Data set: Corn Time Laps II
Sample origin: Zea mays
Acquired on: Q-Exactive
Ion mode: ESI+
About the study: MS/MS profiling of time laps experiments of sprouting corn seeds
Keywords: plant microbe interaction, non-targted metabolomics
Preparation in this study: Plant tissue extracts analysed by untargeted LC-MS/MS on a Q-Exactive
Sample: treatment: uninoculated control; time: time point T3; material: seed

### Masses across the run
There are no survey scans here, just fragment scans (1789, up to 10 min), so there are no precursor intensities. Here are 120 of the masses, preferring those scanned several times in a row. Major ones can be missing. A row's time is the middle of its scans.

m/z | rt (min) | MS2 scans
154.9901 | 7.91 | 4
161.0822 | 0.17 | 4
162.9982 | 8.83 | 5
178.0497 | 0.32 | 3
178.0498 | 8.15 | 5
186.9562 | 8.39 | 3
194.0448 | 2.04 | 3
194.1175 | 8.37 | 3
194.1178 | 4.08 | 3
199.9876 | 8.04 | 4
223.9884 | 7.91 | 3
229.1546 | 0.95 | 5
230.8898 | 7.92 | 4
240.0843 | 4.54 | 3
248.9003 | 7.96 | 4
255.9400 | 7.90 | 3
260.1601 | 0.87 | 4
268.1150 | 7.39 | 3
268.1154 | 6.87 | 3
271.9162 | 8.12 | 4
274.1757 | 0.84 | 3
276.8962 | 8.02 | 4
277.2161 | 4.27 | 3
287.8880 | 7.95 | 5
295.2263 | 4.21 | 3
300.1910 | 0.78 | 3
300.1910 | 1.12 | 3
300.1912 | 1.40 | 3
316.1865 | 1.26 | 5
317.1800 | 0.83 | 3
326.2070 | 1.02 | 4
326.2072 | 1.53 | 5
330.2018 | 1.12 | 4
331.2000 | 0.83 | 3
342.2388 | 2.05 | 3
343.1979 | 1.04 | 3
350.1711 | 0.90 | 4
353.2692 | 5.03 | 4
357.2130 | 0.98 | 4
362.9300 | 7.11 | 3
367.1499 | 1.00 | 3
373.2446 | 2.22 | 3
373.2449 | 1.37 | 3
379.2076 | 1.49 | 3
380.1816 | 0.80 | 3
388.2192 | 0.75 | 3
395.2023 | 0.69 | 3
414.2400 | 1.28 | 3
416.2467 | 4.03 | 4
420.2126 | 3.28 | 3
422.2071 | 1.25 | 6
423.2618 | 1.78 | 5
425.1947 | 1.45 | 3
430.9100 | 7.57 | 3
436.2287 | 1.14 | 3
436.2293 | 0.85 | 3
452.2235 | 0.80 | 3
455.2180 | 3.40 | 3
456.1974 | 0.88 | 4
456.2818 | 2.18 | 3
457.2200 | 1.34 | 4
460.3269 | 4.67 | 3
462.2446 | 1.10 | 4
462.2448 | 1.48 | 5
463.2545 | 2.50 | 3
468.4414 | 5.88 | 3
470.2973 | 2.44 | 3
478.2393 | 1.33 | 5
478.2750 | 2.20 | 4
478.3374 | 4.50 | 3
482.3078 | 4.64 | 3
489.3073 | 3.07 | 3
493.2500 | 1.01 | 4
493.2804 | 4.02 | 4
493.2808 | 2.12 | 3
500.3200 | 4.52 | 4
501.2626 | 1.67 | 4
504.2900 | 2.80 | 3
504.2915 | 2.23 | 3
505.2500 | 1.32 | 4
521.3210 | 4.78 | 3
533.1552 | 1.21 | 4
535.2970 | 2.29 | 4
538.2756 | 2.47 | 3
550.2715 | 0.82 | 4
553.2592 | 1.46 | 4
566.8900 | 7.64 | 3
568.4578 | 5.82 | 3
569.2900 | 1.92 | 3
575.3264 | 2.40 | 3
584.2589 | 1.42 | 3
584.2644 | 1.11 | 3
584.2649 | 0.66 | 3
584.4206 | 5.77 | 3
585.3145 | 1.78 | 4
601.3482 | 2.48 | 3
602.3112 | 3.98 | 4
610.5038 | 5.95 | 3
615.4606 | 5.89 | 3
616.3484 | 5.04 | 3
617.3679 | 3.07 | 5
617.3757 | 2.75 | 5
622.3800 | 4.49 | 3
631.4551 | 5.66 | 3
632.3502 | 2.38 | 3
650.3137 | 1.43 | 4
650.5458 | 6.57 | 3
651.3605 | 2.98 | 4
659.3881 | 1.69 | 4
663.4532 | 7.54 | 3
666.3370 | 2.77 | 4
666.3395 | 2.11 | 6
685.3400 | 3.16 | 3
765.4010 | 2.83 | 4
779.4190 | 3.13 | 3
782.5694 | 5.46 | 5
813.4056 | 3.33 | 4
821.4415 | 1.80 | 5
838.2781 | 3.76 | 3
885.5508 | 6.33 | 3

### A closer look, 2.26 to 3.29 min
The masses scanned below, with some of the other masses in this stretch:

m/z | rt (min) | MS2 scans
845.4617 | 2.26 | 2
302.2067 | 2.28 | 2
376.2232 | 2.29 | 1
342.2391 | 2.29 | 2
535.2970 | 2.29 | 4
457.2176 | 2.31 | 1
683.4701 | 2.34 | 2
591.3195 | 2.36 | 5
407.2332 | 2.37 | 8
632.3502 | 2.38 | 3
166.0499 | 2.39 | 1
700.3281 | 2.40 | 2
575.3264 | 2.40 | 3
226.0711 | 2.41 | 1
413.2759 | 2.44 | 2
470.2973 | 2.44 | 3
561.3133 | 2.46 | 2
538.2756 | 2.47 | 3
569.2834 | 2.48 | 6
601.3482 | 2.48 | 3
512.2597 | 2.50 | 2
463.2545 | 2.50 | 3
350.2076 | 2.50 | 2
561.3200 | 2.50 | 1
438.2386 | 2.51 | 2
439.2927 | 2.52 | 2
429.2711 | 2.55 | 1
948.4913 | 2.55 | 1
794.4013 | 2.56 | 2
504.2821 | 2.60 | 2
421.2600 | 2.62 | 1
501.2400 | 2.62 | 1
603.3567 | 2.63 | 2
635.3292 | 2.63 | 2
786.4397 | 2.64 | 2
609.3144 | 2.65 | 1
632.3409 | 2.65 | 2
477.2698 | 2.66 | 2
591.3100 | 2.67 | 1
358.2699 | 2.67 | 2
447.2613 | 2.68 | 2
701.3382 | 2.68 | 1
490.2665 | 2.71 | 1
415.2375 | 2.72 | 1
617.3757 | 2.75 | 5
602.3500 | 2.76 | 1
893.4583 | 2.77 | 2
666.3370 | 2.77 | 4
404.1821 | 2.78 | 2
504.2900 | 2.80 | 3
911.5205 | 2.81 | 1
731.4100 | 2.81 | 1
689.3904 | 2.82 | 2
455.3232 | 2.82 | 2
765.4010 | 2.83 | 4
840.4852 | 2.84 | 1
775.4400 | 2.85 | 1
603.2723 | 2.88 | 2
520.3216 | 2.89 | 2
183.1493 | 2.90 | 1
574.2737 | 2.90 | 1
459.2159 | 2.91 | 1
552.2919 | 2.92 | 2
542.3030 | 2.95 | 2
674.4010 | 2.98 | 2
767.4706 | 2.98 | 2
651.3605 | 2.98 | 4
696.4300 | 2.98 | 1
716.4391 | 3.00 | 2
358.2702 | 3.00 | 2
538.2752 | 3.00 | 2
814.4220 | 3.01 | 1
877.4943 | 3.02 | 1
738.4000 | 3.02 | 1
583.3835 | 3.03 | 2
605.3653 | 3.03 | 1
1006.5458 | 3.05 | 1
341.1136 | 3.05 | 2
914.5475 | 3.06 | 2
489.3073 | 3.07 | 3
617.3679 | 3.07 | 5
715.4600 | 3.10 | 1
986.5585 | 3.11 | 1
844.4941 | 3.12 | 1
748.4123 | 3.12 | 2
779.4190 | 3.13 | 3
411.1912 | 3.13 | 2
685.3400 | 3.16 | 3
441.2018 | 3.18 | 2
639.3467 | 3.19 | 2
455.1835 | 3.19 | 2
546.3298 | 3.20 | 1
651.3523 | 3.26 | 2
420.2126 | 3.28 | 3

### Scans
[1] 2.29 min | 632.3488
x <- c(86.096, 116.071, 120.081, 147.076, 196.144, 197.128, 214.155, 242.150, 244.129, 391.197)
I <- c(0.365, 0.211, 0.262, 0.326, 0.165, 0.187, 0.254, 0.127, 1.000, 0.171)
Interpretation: Small ions: 147.076 C5H11N2O3+, 120.081 C8H10N+, 116.071 C5H10NO2+, 86.096 C5H12N+. Formula candidates: C28H50N5O11+, score 0.26.

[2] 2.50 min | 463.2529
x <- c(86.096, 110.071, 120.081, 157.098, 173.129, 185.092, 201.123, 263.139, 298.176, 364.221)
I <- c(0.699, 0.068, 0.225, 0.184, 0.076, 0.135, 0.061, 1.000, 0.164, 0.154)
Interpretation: Small ions: 173.129 C8H17N2O2+, 157.098 C7H13N2O2+, 120.081 C8H10N+, 110.071 C5H8N3+, 86.096 C5H12N+.

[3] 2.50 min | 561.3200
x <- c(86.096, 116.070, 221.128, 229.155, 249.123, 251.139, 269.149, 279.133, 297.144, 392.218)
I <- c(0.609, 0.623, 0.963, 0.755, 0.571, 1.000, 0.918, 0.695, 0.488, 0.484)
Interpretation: Small ions: 116.070 C5H10NO2+, 86.096 C5H12N+.

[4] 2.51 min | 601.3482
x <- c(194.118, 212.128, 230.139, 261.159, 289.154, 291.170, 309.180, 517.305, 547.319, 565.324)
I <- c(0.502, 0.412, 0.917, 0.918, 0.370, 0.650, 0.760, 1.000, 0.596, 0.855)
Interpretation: Mass differences fit 3 H2O to 547.319. Formula candidates: C33H49N2O8+, score 0.25.

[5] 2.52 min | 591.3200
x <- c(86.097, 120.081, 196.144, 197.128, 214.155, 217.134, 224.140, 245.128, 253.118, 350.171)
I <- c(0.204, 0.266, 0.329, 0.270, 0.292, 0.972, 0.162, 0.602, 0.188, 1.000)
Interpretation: Small ions: 120.081 C8H10N+, 86.097 C5H12N+.

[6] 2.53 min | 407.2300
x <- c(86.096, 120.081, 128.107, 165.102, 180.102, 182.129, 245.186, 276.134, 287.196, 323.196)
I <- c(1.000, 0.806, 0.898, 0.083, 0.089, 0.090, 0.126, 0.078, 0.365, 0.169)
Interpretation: Best ion formula, uncertain: C20H31N4O5+. Confidence 0.67.
Peak formulas, by exact mass: 86.096 C5H12N+; 120.081 C8H10N+; 128.107 C7H14NO+; 165.102 C9H13N2O+; 180.102 C10H14NO2+; 182.129 C9H16N3O+; 245.186 C12H25N2O3+ loss of C8H6N2O2; 276.134 C14H18N3O3+ loss of C6H13NO2; 287.196 C14H27N2O4+ loss of C6H4N2O; 323.196 C17H27N2O4+ loss of C3H4N2O

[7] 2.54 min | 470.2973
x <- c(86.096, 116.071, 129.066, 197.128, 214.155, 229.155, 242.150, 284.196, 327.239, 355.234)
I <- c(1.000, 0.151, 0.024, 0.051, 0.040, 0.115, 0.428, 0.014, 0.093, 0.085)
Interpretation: Likely formula C22H39N5O6 ([M+H]+, ion C22H40N5O6+). Confidence 0.78.
Peak formulas, by exact mass: 86.096 C5H12N+; 116.071 C5H10NO2+; 197.128 C10H17N2O2+; 229.155 C11H21N2O3+; 242.150 C11H20N3O3+; 327.239 C16H31N4O3+ loss of C6H9NO3; 355.234 C17H31N4O4+ loss of C5H9NO2

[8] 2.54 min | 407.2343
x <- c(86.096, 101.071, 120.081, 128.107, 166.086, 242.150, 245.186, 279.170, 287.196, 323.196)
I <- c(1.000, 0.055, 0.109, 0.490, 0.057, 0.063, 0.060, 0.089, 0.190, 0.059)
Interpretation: Small ions: 120.081 C8H10N+, 101.071 C4H9N2O+, 86.096 C5H12N+.

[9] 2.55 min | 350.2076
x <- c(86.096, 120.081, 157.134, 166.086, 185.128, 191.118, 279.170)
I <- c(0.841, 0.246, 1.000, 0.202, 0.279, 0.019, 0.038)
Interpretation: Likely Ile-Ala-Phe, CCC(C)C(N)C(=O)NC(C)C(=O)NC(Cc1ccccc1)C(=O)O or a close isomer (C18H27N3O4, [M+H]+). Confidence 0.72. Likely class: Polypeptides.
Peak formulas, by exact mass: 86.096 C5H12N+; 120.081 C8H10N+; 157.134 C8H17N2O+ loss of C10H11NO3; 166.086 C9H12NO2+ loss of C9H16N2O2; 185.128 C9H17N2O2+ loss of C9H11NO2

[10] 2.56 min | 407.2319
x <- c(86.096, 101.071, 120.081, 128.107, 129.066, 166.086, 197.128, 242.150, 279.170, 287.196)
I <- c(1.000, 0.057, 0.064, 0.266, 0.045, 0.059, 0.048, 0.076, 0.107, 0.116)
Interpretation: Small ions: 120.081 C8H10N+, 101.071 C4H9N2O+, 86.096 C5H12N+. Formula candidates: C17H35N4O5S+, score 0.36.

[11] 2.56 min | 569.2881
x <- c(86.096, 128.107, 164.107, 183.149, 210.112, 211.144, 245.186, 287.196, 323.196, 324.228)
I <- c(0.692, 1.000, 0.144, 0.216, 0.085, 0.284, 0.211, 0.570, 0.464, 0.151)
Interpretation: Small ions: 164.107 C10H14NO+, 86.096 C5H12N+.

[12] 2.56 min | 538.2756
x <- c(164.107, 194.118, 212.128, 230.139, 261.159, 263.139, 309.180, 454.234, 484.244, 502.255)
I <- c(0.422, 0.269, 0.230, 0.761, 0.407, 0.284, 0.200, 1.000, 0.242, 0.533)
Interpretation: Likely formula C26H39N3O9 ([M+H]+, ion C26H40N3O9+). Confidence 0.87. Likely class: Carboxylic acids and derivatives.
Ranked candidates for C26H39N3O9 [M+H]+: 0.11 CC(C)CC(NCC(=O)C(O)C(O)C(O)CO)C(=O)N1CCCC1C(=O)NC(Cc1ccccc1)C(=O)O (in silico); 0.05 CCC(C)C(NCC(=O)C(O)C(O)C(O)CO)C(=O)N1CCCC1C(=O)NC(Cc1ccccc1)C(=O)O (in silico); 0.84 none of these
Peak formulas, by exact mass: 164.107 C10H14NO+; 194.118 C11H16NO2+; 212.128 C11H18NO3+; 230.139 C11H20NO4+; 261.159 C15H21N2O2+; 263.139 C14H19N2O3+; 309.180 C16H25N2O4+; 454.234 C25H32N3O5+; 484.244 C26H34N3O6+ loss of 3 H2O; 502.255 C26H36N3O7+ loss of 2 H2O

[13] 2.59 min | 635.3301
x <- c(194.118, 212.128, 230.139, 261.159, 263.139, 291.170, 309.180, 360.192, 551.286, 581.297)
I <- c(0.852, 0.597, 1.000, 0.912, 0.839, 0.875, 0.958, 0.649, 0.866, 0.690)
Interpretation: Mass differences fit 3 H2O to 581.297.

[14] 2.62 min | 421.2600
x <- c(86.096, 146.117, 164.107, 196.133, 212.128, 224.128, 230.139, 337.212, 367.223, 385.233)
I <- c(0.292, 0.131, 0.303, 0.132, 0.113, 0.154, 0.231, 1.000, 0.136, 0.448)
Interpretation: Small ions: 164.107 C10H14NO+, 86.096 C5H12N+.

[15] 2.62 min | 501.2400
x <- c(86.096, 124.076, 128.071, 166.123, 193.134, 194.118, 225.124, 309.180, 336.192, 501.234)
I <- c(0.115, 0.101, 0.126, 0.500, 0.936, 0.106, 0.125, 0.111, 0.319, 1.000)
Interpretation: Small ions: 166.123 C10H16NO+, 128.071 C6H10NO2+, 124.076 C7H10NO+, 86.096 C5H12N+. Formula candidates: C18H37N4O12+, score 0.27.

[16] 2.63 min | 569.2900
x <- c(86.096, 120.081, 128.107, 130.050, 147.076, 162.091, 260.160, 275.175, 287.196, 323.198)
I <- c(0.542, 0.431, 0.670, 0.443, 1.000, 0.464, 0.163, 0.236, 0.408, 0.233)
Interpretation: Small ions: 147.076 C5H11N2O3+, 130.050 C5H8NO3+, 128.107 C7H14NO+, 120.081 C8H10N+, 86.096 C5H12N+.

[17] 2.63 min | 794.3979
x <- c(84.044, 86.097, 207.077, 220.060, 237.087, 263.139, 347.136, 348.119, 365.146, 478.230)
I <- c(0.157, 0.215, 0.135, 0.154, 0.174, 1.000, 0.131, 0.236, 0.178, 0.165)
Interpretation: Small ions: 86.097 C5H12N+, 84.044 C4H6NO+.

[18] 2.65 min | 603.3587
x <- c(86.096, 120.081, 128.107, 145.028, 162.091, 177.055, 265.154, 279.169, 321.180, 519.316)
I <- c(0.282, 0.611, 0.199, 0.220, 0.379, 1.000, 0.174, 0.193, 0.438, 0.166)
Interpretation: Small ions: 120.081 C8H10N+, 86.096 C5H12N+.

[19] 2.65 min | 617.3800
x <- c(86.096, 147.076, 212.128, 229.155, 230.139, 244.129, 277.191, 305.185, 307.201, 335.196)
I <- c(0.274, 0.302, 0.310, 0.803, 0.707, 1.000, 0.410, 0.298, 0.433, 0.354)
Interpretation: Small ions: 147.076 C5H11N2O3+, 86.096 C5H12N+.

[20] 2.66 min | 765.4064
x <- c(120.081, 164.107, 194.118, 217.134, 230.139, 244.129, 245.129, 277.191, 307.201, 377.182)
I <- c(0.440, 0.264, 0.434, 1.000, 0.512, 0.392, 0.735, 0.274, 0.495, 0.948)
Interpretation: Small ions: 164.107 C10H14NO+, 120.081 C8H10N+.

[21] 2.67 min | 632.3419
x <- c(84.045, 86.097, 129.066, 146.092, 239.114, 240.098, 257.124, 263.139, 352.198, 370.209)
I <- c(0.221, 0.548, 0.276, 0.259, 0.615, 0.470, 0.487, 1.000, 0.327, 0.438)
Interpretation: Likely formula C30H45N7O8 ([M+H]+, ion C30H46N7O8+). Confidence 0.83. Likely class: Polypeptides.
Peak formulas, by exact mass: 84.045 C4H6NO+; 86.097 C5H12N+; 129.066 C5H9N2O2+; 146.092 C5H12N3O2+; 239.114 C10H15N4O3+; 263.139 C14H19N2O3+; 370.209 C16H28N5O5+

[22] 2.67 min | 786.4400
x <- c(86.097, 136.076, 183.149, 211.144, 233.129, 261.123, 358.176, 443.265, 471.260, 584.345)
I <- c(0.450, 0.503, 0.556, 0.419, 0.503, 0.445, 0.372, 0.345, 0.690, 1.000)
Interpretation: Best ion formula, uncertain: C39H60N7O10+. Confidence 0.58.
Peak formulas, by exact mass: 86.097 C5H12N+; 136.076 C8H10NO+; 183.149 C10H19N2O+; 211.144 C11H19N2O2+; 233.129 C13H17N2O2+; 261.123 C14H17N2O3+

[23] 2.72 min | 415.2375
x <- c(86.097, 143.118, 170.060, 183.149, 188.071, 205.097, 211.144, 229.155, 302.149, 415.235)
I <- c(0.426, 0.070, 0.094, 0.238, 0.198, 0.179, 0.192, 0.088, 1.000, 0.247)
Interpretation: Small ions: 143.118 C7H15N2O+, 86.097 C5H12N+.

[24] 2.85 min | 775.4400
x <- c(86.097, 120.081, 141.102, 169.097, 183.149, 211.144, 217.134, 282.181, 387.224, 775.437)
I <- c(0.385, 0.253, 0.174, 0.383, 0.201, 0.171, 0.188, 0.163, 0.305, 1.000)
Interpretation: Small ions: 169.097 C8H13N2O2+, 141.102 C7H13N2O+, 120.081 C8H10N+, 86.097 C5H12N+.

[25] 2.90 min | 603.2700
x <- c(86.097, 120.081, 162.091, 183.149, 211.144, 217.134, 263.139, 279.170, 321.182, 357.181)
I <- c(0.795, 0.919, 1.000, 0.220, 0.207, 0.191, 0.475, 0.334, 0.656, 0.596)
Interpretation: Small ions: 120.081 C8H10N+, 86.097 C5H12N+. Formula candidates: C34H39N2O8+, score 0.09.

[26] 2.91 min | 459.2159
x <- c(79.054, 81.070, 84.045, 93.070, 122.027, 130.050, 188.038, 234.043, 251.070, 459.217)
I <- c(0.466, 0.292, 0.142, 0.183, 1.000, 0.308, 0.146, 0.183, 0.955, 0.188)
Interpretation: Small ions: 130.050 C5H8NO3+, 93.070 C7H9+, 84.045 C4H6NO+, 81.070 C6H9+, 79.054 C6H7+. Formula candidates: C21H35N2O7S+, score 0.34.

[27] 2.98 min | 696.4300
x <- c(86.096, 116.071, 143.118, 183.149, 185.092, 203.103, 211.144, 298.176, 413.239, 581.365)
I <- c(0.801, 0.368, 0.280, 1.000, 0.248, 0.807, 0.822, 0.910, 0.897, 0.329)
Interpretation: Small ions: 143.118 C7H15N2O+, 116.071 C5H10NO2+, 86.096 C5H12N+.

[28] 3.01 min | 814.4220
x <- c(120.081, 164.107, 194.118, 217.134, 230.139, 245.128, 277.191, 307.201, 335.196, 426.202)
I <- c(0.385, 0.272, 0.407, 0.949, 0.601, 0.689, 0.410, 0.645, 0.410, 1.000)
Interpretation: Small ions: 164.107 C10H14NO+, 120.081 C8H10N+.

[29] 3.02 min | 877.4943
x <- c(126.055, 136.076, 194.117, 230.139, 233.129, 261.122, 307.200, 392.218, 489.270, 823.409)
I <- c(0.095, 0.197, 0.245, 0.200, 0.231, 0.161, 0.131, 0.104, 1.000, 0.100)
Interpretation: Small ions: 136.076 C8H10NO+, 126.055 C6H8NO2+.

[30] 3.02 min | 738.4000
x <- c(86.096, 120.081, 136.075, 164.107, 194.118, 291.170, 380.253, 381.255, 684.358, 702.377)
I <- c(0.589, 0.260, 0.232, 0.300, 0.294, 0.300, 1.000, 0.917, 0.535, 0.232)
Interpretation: Small ions: 120.081 C8H10N+, 86.096 C5H12N+.

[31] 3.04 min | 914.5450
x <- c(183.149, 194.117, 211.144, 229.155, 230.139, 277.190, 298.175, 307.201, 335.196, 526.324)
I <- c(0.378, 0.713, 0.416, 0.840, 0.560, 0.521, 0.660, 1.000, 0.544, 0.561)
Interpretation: No annotation.

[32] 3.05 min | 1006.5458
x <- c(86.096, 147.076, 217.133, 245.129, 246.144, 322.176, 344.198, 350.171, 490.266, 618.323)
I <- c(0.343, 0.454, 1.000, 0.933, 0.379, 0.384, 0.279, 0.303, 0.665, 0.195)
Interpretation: Small ions: 147.076 C5H11N2O3+, 86.096 C5H12N+.

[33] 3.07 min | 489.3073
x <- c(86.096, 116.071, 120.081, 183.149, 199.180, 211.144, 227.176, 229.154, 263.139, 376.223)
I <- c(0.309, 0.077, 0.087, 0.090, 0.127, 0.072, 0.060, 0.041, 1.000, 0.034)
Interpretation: Likely formula C26H40N4O5 ([M+H]+, ion C26H41N4O5+). Confidence 0.81.
Peak formulas, by exact mass: 86.096 C5H12N+; 116.071 C5H10NO2+; 120.081 C8H10N+; 183.149 C10H19N2O+; 199.180 C11H23N2O+; 211.144 C11H19N2O2+; 227.176 C12H23N2O2+; 229.154 C11H21N2O3+; 263.139 C14H19N2O3+

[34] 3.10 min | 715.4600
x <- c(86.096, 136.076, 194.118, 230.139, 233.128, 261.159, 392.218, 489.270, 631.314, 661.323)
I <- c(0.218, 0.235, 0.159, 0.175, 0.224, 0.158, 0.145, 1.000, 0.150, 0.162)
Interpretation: Small ions: 86.096 C5H12N+.

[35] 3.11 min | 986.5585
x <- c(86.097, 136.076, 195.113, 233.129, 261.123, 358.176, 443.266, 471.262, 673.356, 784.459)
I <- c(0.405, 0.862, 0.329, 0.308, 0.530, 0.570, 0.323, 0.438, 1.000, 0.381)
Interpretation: Small ions: 136.076 C8H10NO+, 86.097 C5H12N+.

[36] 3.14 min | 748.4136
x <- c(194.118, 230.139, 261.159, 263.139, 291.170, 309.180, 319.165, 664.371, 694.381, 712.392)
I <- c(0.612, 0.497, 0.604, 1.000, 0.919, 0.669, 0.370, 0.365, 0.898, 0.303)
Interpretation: Mass differences fit 2 H2O to 712.392, 3 H2O to 694.381.

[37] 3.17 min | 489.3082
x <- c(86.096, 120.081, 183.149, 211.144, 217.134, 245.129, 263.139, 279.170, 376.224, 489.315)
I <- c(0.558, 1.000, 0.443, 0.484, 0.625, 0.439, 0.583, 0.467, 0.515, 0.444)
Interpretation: Likely formula C26H40N4O5 ([M+H]+, ion C26H41N4O5+). This scan alone may not settle the call. Confidence 0.77.
Peak formulas, by exact mass: 86.096 C5H12N+; 120.081 C8H10N+; 183.149 C10H19N2O+; 211.144 C11H19N2O2+; 217.134 C13H17N2O+; 245.129 C14H17N2O2+; 263.139 C14H19N2O3+; 279.170 C15H23N2O3+; 376.224 C20H30N3O4+ loss of C6H11NO

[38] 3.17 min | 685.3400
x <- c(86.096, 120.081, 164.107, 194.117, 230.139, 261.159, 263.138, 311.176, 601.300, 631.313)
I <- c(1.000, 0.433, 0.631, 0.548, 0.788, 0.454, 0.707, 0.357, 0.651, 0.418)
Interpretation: Best ion formula, uncertain: C35H49N4O10+. Confidence 0.51.
Peak formulas, by exact mass: 86.096 C5H12N+; 120.081 C8H10N+; 164.107 C10H14NO+; 194.117 C11H16NO2+; 230.139 C11H20NO4+; 261.159 C15H21N2O2+; 263.138 C14H19N2O3+; 311.176 C19H23N2O2+; 631.313 C35H43N4O7+ loss of 3 H2O

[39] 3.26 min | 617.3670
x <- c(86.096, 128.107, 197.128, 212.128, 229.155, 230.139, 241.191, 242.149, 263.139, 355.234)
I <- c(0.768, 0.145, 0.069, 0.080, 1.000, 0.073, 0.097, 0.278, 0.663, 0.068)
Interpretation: Likely formula C31H48N6O7 ([M+H]+, ion C31H49N6O7+). Confidence 0.79. Likely class: Polypeptides. This scan alone may not settle the call.
Peak formulas, by exact mass: 86.096 C5H12N+; 128.107 C7H14NO+; 197.128 C10H17N2O2+; 212.128 C11H18NO3+; 229.155 C11H21N2O3+; 230.139 C11H20NO4+; 241.191 C13H25N2O2+; 242.149 C11H20N3O3+; 263.139 C14H19N2O3+; 355.234 C17H31N4O4+

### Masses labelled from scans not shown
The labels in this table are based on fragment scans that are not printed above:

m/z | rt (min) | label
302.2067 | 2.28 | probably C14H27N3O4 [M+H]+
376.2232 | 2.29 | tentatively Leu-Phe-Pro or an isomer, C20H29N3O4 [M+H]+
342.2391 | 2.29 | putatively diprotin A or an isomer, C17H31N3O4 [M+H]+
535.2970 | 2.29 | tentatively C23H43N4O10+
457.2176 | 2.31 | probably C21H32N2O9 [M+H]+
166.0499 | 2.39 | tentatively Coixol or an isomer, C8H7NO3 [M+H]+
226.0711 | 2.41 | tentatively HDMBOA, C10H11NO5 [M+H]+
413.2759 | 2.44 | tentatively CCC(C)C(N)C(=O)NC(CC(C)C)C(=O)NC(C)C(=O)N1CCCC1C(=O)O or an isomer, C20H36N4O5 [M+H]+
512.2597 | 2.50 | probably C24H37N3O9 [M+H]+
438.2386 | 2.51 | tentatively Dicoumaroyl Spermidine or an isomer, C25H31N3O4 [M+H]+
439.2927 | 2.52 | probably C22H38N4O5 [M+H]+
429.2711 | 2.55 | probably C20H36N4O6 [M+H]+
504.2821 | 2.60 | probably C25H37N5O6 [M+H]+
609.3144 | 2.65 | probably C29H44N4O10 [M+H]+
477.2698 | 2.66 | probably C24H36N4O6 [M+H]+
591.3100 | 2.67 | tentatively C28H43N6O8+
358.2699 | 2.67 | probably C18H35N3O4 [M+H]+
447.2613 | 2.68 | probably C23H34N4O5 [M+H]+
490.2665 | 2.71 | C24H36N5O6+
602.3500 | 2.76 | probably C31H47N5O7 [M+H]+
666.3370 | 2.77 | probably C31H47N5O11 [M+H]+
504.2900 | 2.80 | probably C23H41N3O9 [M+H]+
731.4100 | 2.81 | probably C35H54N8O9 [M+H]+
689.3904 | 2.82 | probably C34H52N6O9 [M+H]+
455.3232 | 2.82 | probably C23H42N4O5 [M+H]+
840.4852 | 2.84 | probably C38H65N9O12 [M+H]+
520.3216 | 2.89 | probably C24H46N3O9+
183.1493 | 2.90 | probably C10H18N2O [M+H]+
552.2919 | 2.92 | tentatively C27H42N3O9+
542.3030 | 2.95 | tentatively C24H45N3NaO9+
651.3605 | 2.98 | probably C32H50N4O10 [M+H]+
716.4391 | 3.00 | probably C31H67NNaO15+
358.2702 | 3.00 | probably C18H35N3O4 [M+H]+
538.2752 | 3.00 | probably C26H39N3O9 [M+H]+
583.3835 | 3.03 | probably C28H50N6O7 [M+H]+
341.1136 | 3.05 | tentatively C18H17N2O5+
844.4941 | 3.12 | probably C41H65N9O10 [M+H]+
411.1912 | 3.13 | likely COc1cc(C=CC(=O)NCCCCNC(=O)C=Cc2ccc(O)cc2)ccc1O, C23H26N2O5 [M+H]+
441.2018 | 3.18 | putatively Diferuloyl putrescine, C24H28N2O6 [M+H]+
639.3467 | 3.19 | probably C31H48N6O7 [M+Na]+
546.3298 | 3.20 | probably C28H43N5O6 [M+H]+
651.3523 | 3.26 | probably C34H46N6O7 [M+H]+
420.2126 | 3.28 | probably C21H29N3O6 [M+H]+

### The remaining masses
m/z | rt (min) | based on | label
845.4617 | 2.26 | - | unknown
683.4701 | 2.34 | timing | probably [2M+H]+ of the molecule that gives 342.2391 (putatively diprotin A or an isomer)
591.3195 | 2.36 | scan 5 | unknown
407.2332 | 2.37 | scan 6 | tentatively C20H31N4O5+
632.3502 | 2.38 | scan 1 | unknown
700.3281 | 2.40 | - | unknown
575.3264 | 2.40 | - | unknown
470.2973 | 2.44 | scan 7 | probably C22H39N5O6 [M+H]+
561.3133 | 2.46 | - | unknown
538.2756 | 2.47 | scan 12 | probably C26H39N3O9 [M+H]+
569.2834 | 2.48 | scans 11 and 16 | unknown
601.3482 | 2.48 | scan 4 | unknown
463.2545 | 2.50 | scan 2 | unknown
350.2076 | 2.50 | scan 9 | likely Ile-Ala-Phe or an isomer, C18H27N3O4 [M+H]+
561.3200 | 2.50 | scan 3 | unknown
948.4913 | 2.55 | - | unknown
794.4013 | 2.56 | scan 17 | unknown
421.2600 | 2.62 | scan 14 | unknown
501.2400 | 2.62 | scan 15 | unknown
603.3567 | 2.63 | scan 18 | unknown
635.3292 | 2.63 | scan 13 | unknown
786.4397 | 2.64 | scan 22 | tentatively C39H60N7O10+
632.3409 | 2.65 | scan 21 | probably C30H45N7O8 [M+H]+
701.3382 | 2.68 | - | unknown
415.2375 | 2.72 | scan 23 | unknown
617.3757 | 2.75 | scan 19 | unknown
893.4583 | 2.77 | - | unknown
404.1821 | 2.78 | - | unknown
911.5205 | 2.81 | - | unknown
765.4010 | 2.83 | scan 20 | unknown
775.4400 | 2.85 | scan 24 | unknown
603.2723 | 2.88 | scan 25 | unknown
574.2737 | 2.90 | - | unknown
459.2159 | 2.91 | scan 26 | unknown
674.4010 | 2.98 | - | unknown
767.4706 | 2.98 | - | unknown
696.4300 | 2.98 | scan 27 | unknown
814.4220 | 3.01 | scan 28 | unknown
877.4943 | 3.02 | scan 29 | unknown
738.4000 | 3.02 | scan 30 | unknown
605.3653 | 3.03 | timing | probably [M+Na]+ of the molecule that gives 583.3835 (C28H50N6O7)
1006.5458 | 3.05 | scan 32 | unknown
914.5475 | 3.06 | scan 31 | unknown
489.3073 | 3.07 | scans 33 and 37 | probably C26H40N4O5 [M+H]+
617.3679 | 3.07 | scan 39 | probably C31H48N6O7 [M+H]+
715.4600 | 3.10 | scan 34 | unknown
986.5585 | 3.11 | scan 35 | unknown
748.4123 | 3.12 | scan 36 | unknown
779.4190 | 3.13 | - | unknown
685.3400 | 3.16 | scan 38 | tentatively C35H49N4O10+
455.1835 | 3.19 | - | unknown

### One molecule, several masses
- At 2.29 min, 2 masses probably come from one molecule, putatively diprotin A or an isomer (C17H31N3O4): 342.2391 [M+H]+ and 683.4701 [2M+H]+.
- At 3.03 min, 2 masses probably come from one molecule, C28H50N6O7: 583.3835 [M+H]+ and 605.3653 [M+Na]+.